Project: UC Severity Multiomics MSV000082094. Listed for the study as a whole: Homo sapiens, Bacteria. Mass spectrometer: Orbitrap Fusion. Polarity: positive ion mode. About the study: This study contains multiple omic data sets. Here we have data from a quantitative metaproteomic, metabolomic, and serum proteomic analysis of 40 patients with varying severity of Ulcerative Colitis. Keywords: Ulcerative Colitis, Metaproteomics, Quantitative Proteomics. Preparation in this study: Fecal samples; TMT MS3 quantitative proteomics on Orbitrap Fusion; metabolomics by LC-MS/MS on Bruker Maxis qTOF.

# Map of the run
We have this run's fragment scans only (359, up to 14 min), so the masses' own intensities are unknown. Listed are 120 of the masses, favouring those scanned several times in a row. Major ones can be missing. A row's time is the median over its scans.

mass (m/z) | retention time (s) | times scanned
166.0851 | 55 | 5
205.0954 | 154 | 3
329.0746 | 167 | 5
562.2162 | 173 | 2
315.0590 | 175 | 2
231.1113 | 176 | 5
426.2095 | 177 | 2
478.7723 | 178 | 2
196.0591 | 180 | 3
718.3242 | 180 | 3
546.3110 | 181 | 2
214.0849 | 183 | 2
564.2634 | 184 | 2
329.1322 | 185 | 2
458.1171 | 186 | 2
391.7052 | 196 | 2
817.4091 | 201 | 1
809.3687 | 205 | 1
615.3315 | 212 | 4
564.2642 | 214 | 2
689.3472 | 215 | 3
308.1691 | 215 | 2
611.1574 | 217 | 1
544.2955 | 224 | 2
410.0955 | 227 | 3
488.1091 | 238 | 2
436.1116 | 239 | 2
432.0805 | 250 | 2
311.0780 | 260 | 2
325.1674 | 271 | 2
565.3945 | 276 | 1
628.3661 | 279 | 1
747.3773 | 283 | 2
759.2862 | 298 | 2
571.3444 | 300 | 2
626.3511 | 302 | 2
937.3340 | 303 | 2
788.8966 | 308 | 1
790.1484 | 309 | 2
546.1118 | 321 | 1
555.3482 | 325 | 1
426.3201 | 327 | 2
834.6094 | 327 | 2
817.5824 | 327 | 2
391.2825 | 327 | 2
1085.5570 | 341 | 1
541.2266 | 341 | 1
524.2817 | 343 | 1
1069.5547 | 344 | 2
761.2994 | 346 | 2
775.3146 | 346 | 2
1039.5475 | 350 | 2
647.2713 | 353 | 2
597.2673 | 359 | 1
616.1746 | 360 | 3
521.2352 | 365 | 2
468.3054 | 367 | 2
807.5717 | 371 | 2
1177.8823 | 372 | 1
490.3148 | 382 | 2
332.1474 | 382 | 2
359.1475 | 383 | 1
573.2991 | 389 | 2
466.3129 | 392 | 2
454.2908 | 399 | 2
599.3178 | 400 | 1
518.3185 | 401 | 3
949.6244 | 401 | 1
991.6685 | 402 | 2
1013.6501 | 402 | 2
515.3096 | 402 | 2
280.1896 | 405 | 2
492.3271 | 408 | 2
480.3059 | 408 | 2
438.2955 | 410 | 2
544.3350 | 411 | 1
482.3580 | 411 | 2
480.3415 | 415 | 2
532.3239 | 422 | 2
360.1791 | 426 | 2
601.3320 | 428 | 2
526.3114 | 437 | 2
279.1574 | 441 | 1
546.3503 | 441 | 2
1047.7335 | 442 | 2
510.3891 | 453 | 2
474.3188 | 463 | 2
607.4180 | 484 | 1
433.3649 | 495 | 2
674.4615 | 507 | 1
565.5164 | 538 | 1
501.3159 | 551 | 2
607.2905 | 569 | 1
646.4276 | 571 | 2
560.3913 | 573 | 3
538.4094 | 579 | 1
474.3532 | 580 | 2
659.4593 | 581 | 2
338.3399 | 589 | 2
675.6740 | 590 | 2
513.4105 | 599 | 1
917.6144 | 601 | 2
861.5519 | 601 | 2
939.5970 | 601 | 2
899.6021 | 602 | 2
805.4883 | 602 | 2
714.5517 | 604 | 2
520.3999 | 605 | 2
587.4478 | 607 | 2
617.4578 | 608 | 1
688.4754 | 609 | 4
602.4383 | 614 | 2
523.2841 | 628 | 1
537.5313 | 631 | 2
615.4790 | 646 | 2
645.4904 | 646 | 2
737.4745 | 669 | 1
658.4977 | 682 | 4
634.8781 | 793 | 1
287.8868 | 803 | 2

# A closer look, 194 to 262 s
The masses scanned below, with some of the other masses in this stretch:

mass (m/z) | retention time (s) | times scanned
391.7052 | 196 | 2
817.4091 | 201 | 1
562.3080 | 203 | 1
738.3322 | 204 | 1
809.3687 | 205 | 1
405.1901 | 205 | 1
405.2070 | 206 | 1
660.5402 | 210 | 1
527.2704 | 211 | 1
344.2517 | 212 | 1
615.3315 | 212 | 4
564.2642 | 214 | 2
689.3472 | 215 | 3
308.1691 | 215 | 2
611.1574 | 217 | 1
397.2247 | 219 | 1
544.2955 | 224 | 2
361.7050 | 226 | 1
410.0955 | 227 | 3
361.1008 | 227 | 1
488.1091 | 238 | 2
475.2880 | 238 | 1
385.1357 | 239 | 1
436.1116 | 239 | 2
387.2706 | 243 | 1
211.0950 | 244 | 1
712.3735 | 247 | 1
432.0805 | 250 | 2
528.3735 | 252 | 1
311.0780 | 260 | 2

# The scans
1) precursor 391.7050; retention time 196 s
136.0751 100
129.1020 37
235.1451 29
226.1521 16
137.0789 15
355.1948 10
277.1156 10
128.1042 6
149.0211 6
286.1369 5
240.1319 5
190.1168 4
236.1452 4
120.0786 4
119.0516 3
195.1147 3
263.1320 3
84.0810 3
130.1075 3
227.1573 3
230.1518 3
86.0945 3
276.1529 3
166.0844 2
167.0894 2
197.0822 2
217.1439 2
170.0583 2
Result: By mass alone: 136.0751 C8H10NO+, 129.1020 C6H13N2O+. Possible markers: 136.0751 (tyrosine immonium).

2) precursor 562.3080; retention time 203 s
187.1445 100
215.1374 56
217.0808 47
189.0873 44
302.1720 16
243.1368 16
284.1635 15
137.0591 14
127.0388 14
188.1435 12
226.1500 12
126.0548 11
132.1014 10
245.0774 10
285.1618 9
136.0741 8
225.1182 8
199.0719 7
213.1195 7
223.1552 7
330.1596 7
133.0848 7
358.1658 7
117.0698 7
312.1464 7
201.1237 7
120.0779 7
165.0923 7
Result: By mass alone: 132.1014 C6H14NO2+, 127.0388 C6H7O3+, 126.0548 C6H8NO2+, 117.0698 C9H9+.

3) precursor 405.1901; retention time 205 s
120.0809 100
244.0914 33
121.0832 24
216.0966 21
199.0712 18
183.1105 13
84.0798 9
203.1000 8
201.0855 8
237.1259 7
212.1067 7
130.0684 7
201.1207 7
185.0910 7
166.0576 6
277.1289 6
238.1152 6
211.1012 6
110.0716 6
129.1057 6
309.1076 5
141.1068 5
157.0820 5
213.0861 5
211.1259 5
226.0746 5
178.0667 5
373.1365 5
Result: By mass alone: 120.0809 C8H10N+, 84.0798 C5H10N+. Possible markers: 120.0809 (phenylalanine immonium).

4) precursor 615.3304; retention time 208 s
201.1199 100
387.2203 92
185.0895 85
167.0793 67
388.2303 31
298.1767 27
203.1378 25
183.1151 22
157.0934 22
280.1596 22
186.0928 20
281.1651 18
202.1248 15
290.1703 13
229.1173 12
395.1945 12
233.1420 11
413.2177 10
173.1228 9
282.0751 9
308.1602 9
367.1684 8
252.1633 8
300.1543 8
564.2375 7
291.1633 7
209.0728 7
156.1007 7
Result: Ion C27H47N6O10+, likely [M+H]+ of C27H46N6O10; structure open. Class: Polypeptides.
Peaks:
m/z 413.2177 C24H31NO5+•
m/z 388.2303 C19H34NO7+
m/z 367.1684 C14H27N2O9+
m/z 300.1543 C13H22N3O5+
m/z 290.1703 C12H24N3O5+
m/z 280.1596 C9H22N5O5+
m/z 203.1378 C9H19N2O3+
m/z 185.0895 C6H11N5O2+•
m/z 183.1151 C14H15+
m/z 167.0793 C6H9N5O+•
m/z 156.1007 C8H14NO2+

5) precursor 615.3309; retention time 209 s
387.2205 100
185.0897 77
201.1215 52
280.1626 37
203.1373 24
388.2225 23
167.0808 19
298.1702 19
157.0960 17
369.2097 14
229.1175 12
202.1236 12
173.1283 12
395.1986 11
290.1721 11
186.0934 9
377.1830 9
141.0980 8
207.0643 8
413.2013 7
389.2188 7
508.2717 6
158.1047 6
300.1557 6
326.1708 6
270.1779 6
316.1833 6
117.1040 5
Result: Ion C27H47N6O10+, likely [M+H]+ of C27H46N6O10; structure open. Class: Polypeptides.
Peaks:
m/z 413.2013 C18H29N4O7+
m/z 389.2188 C25H29N2O2+
m/z 298.1702 C9H24N5O6+
m/z 207.0643 C11H11O4+
m/z 203.1373 C9H19N2O3+
m/z 201.1215 C9H17N2O3+
m/z 185.0897 C6H11N5O2+•
m/z 173.1283 C8H17N2O2+
m/z 167.0808 C8H11N2O2+
m/z 157.0960 C7H13N2O2+

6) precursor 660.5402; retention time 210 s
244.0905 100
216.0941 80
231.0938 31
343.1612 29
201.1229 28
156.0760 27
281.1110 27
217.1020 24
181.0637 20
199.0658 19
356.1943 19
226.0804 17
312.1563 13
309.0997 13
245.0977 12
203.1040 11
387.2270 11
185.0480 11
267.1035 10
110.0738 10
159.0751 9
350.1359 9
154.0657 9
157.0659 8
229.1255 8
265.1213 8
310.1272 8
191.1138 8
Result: By mass alone: 159.0751 C6H11N2O3+, 156.0760 C6H10N3O2+.

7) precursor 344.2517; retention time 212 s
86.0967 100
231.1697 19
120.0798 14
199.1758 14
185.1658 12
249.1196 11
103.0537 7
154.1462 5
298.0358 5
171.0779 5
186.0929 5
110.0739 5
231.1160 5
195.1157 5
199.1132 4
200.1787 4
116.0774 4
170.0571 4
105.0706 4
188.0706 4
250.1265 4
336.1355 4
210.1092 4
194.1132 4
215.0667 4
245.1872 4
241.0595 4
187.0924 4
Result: Ion C17H34N3O4+, likely [M+H]+ of C17H33N3O4; structure open. Class: Carboxylic acids and derivatives.
Ranked candidates for C17H33N3O4 [M+H]+:
Leu-Ile-Val, CCC(C)C(NC(=O)C(N)CC(C)C)C(=O)NC(C(=O)O)C(C)C 15%
Ile-Ile-Val, CCC(C)C(N)C(=O)NC(C(=O)NC(C(=O)O)C(C)C)C(C)CC 9%
Leu-Val-Ile, CCC(C)C(NC(=O)C(NC(=O)C(N)CC(C)C)C(C)C)C(=O)O 8%
Leu-Val-Leu, CC(C)CC(N)C(=O)NC(C(=O)NC(CC(C)C)C(=O)O)C(C)C 7%
not listed 61%
Peaks:
m/z 231.1697 C11H23N2O3+
m/z 188.0706 C11H10NO2+
m/z 120.0798 C8H10N+
m/z 103.0537 C8H7+
m/z 86.0967 C5H12N+

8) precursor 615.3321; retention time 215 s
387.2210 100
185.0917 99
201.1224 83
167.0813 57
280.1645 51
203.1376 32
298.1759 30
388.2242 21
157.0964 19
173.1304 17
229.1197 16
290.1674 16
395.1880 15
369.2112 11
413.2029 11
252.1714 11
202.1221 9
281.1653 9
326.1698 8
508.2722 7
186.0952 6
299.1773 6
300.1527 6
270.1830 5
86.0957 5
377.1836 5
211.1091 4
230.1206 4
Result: Ion C27H47N6O10+, likely [M+H]+ of C27H46N6O10; structure open. Class: Polypeptides.
Peaks:
m/z 508.2722 C24H38N5O7+
m/z 326.1698 C15H24N3O5+
m/z 280.1645 C14H22N3O3+
m/z 270.1830 C18H24NO+
m/z 252.1714 C15H24O3+•
m/z 229.1197 C13H15N3O+•
m/z 203.1376 C9H19N2O3+
m/z 202.1221 C13H16NO+
m/z 201.1224 C9H17N2O3+
m/z 185.0917 C8H13N2O3+
m/z 167.0813 C8H11N2O2+
m/z 157.0964 C7H13N2O2+
m/z 86.0957 C5H12N+

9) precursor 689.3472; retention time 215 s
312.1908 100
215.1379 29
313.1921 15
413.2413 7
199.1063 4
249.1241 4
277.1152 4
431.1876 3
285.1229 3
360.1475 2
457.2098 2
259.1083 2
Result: Ion C33H49N6O10+, likely [M+H]+ of C33H48N6O10; structure open. Class: Polypeptides.
Ranked candidates for C33H48N6O10 [M+H]+:
CC(C)C(NC(=O)C1CCCN1C(=O)C1CCCN1C(=O)C(NC(=O)C(Cc1ccccc1)NC(=O)C(N)CCC(=O)O)C(C)O)C(=O)O (in silico) 21%
not listed 79%
Peaks:
m/z 413.2413 C24H33N2O4+
m/z 312.1908 C15H26N3O4+
m/z 215.1379 C10H19N2O3+
m/z 199.1063 C9H15N2O3+

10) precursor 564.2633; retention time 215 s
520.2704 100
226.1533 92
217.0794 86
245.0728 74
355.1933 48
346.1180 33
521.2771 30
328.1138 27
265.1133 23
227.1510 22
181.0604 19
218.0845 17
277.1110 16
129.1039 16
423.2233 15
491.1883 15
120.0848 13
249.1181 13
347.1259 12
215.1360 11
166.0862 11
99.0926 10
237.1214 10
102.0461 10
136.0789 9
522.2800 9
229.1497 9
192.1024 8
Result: By mass alone: 166.0862 C9H12NO2+.

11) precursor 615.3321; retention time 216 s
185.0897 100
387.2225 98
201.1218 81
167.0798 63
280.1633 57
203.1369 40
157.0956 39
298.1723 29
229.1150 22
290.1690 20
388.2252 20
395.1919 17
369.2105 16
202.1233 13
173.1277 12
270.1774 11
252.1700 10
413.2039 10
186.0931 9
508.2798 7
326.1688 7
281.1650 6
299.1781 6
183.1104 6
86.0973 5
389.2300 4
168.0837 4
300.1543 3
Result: Ion C27H47N6O10+, likely [M+H]+ of C27H46N6O10; structure open. Class: Polypeptides.
Peaks:
m/z 413.2039 C20H31NO8+•
m/z 387.2225 C17H31N4O6+
m/z 326.1688 C15H24N3O5+
m/z 290.1690 C12H24N3O5+
m/z 280.1633 C14H22N3O3+
m/z 270.1774 C11H22N6O2+•
m/z 252.1700 C13H22N3O2+
m/z 229.1150 C8H15N5O3+•
m/z 201.1218 C9H17N2O3+
m/z 185.0897 C6H11N5O2+•
m/z 173.1277 C8H17N2O2+
m/z 167.0798 C8H11N2O2+
m/z 157.0956 C7H13N2O2+

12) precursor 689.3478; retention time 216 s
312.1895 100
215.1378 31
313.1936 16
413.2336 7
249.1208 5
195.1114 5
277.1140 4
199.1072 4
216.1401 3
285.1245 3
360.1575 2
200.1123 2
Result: Ion C33H49N6O10+, likely [M+H]+ of C33H48N6O10; structure open. Class: Polypeptides.
Ranked candidates for C33H48N6O10 [M+H]+:
CC(C)C(NC(=O)C1CCCN1C(=O)C1CCCN1C(=O)C(NC(=O)C(Cc1ccccc1)NC(=O)C(N)CCC(=O)O)C(C)O)C(=O)O (in silico) 21%
not listed 79%
Peaks:
m/z 413.2336 C14H33N6O8+
m/z 312.1895 C15H26N3O4+
m/z 215.1378 C10H19N2O3+
m/z 195.1114 C10H15N2O2+

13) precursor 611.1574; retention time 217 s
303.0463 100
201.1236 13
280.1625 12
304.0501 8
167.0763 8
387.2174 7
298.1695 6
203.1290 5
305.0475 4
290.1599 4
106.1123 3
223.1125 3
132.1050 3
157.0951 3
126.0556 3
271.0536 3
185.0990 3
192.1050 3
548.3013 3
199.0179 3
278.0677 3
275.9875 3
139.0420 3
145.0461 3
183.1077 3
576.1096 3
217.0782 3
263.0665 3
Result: Composition C27H31O16+; not identified further.

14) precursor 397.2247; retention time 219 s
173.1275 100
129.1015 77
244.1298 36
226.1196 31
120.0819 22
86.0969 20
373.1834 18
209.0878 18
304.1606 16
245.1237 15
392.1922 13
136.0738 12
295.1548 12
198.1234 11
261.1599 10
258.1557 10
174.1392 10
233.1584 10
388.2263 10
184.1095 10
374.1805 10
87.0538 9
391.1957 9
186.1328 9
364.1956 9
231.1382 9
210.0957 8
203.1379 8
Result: By mass alone: 173.1275 C8H17N2O2+, 129.1015 C6H13N2O+.

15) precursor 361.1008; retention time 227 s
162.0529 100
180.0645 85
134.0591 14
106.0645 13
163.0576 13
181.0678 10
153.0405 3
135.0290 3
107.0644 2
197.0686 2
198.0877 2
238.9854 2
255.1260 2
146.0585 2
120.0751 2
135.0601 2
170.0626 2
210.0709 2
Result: Best ion formula, uncertain: C17H17N2O7+. This ion alone may not settle the call.

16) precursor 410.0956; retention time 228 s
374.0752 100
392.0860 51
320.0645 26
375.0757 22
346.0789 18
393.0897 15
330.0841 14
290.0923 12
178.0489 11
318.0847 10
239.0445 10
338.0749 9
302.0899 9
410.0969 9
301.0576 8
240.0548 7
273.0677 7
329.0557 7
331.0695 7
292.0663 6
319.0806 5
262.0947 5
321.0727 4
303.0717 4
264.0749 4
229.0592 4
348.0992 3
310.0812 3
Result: Ion C20H16N3O7+, likely [M+H]+ of C20H15N3O7; structure open.
Peaks:
m/z 410.0969 C20H16N3O7+ (precursor)
m/z 392.0860 C20H14N3O6+ (loss of H2O)
m/z 374.0752 C20H12N3O5+ (loss of 2 H2O)
m/z 346.0789 C19H12N3O4+ (loss of CH2O2 + H2O)
m/z 338.0749 C17H12N3O5+ (loss of C3H4O2)
m/z 331.0695 C19H11N2O4+ (loss of CH5NO3)
m/z 330.0841 C19H12N3O3+ (loss of CH4O4)
m/z 320.0645 C17H10N3O4+ (loss of C3H6O3)
m/z 318.0847 C18H12N3O3+ (loss of C2H4O4)
m/z 302.0899 C18H12N3O2+
m/z 239.0445 C13H7N2O3+
m/z 178.0489 C9H8NO3+

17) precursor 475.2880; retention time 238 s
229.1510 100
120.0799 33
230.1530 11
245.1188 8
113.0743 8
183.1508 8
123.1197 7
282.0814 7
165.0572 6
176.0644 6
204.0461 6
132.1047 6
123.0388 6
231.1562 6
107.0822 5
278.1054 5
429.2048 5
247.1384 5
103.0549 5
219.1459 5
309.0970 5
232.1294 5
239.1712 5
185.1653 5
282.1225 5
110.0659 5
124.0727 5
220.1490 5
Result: Best ion formula, uncertain: C25H39N4O5+. Some main peaks are unassigned, so the spectrum may be mixed.

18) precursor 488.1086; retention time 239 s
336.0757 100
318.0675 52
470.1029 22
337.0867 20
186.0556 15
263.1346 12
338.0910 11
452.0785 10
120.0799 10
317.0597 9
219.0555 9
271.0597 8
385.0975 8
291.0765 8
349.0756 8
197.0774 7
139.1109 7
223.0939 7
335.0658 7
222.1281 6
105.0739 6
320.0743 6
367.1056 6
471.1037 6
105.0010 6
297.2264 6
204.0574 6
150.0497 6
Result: By mass alone: 139.1109 C9H15O+, 120.0799 C8H10N+.

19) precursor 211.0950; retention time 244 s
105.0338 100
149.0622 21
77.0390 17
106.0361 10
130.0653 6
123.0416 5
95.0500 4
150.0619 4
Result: [M+H]+ of C11H14O4, probably 2-(2-Hydroxyethoxy)ethyl benzoate, O=C(OCCOCCO)c1ccccc1. Class: Benzene and substituted derivatives. This scan alone may not settle the call.
Ranked candidates for C11H14O4 [M+H]+:
2-(2-Hydroxyethoxy)ethyl benzoate, O=C(OCCOCCO)c1ccccc1 71%
not listed 29%
Peaks:
m/z 105.0338 C7H5O+ benzoyl
m/z 77.0390 C6H5+ phenyl

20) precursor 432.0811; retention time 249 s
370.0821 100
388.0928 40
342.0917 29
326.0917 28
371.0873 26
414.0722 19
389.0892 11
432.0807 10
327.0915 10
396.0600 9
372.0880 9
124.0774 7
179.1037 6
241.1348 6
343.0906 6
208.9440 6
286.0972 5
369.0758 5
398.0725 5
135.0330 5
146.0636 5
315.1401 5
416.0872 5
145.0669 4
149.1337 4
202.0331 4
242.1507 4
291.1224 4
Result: Ion C22H14N3O7+, likely [M+H]+ of C22H13N3O7; structure open. This scan alone may not settle the call.
Peaks:
m/z 432.0807 C22H14N3O7+ (precursor)
m/z 370.0821 C21H12N3O4+ (loss of CH2O3)
m/z 326.0917 C20H12N3O2+

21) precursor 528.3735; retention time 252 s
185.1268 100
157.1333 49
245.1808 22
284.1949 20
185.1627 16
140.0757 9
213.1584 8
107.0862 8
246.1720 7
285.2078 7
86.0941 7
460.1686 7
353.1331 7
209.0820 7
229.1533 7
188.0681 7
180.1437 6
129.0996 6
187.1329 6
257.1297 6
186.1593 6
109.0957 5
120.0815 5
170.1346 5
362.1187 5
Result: Ion C26H50N5O6+, likely [M+H]+ of C26H49N5O6; structure open.
Peaks:
m/z 284.1949 C14H26N3O3+
m/z 229.1533 C11H21N2O3+
m/z 213.1584 C11H21N2O2+
m/z 209.0820 C12H9N4+
m/z 186.1593 C9H20N3O+
m/z 185.1268 C9H17N2O2+
m/z 180.1437 C5H18N5O2+
m/z 157.1333 C8H17N2O+

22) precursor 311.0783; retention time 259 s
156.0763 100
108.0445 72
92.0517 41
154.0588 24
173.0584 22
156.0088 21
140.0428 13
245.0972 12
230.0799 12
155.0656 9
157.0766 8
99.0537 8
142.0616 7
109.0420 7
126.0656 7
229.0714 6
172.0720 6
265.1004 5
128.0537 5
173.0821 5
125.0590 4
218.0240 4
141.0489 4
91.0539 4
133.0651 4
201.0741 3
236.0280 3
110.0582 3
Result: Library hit: Sulfadimethoxine; C12H14N4O4S; [M+H]+; COc1cc(NS(=O)(=O)c2ccc(N)cc2)nc(OC)n1. Compound class: Benzenoids > Benzene and substituted derivatives.
Peaks:
m/z 229.0714 C11H9N4O2+
m/z 156.0763 C6H10N3O2+
m/z 156.0088 C4H4N4OS+•
m/z 126.0656 C5H8N3O+
m/z 125.0590 C7H9O2+
m/z 108.0445 C6H6NO+
m/z 92.0517 C3H10NS+

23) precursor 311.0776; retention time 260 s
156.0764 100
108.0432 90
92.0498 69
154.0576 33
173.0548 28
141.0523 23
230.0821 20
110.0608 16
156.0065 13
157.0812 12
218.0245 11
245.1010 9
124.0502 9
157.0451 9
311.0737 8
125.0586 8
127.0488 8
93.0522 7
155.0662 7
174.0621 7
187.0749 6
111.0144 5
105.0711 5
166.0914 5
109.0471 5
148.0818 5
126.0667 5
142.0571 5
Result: [M+H]+ of C12H14N4O4S, probably Sulfadimethoxine, COc1cc(NS(=O)(=O)c2ccc(N)cc2)nc(OC)n1. Class: Benzene and substituted derivatives.
Ranked candidates for C12H14N4O4S [M+H]+:
Sulfadimethoxine, COc1cc(NS(=O)(=O)c2ccc(N)cc2)nc(OC)n1 73%
sulphamoprine, COc1cc(OC)nc(NS(=O)(=O)c2ccc(N)cc2)n1 9%
Sulfadoxine, COc1ncnc(NS(=O)(=O)c2ccc(N)cc2)c1OC 5%
not listed 13%
Peaks:
m/z 245.1010 C12H13N4O2+ (loss of H2O2S)
m/z 218.0245 C9H6N4OS+•
m/z 173.0548 C6H9N2O4+
m/z 156.0764 C6H10N3O2+
m/z 141.0523 C5H7N3O2+•
m/z 127.0488 C5H7N2O2+
m/z 125.0586 C7H9O2+
m/z 124.0502 C5H6N3O+
m/z 108.0432 C6H6NO+
m/z 92.0498 C6H6N+

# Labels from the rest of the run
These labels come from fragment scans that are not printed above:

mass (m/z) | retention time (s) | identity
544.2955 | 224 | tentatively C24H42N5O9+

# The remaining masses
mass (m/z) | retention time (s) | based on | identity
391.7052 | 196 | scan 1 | unknown
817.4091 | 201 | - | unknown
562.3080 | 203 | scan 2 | unknown
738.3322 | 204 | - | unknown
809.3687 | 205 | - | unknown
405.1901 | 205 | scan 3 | unknown
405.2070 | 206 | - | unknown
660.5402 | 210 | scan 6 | unknown
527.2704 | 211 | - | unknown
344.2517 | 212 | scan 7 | probably C17H33N3O4 [M+H]+
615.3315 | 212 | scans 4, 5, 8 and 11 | probably C27H46N6O10 [M+H]+
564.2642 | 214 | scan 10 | unknown
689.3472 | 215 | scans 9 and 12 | probably C33H48N6O10 [M+H]+
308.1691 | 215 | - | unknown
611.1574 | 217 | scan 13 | probably C27H31O16+
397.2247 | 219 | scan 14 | unknown
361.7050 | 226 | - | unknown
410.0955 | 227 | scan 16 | probably C20H15N3O7 [M+H]+
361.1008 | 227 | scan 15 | tentatively C17H17N2O7+
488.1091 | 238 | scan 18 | unknown
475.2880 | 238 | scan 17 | tentatively C25H39N4O5+ (the spectrum may be mixed)
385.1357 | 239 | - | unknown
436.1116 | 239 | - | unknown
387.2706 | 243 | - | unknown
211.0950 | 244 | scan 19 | likely 2-(2-Hydroxyethoxy)ethyl benzoate, C11H14O4 [M+H]+, usually a lab contaminant
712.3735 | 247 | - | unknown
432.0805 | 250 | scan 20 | probably C22H13N3O7 [M+H]+
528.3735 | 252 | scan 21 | probably C26H49N5O6 [M+H]+
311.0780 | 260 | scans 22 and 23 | putatively Sulfadimethoxine, C12H14N4O4S [M+H]+, often an added standard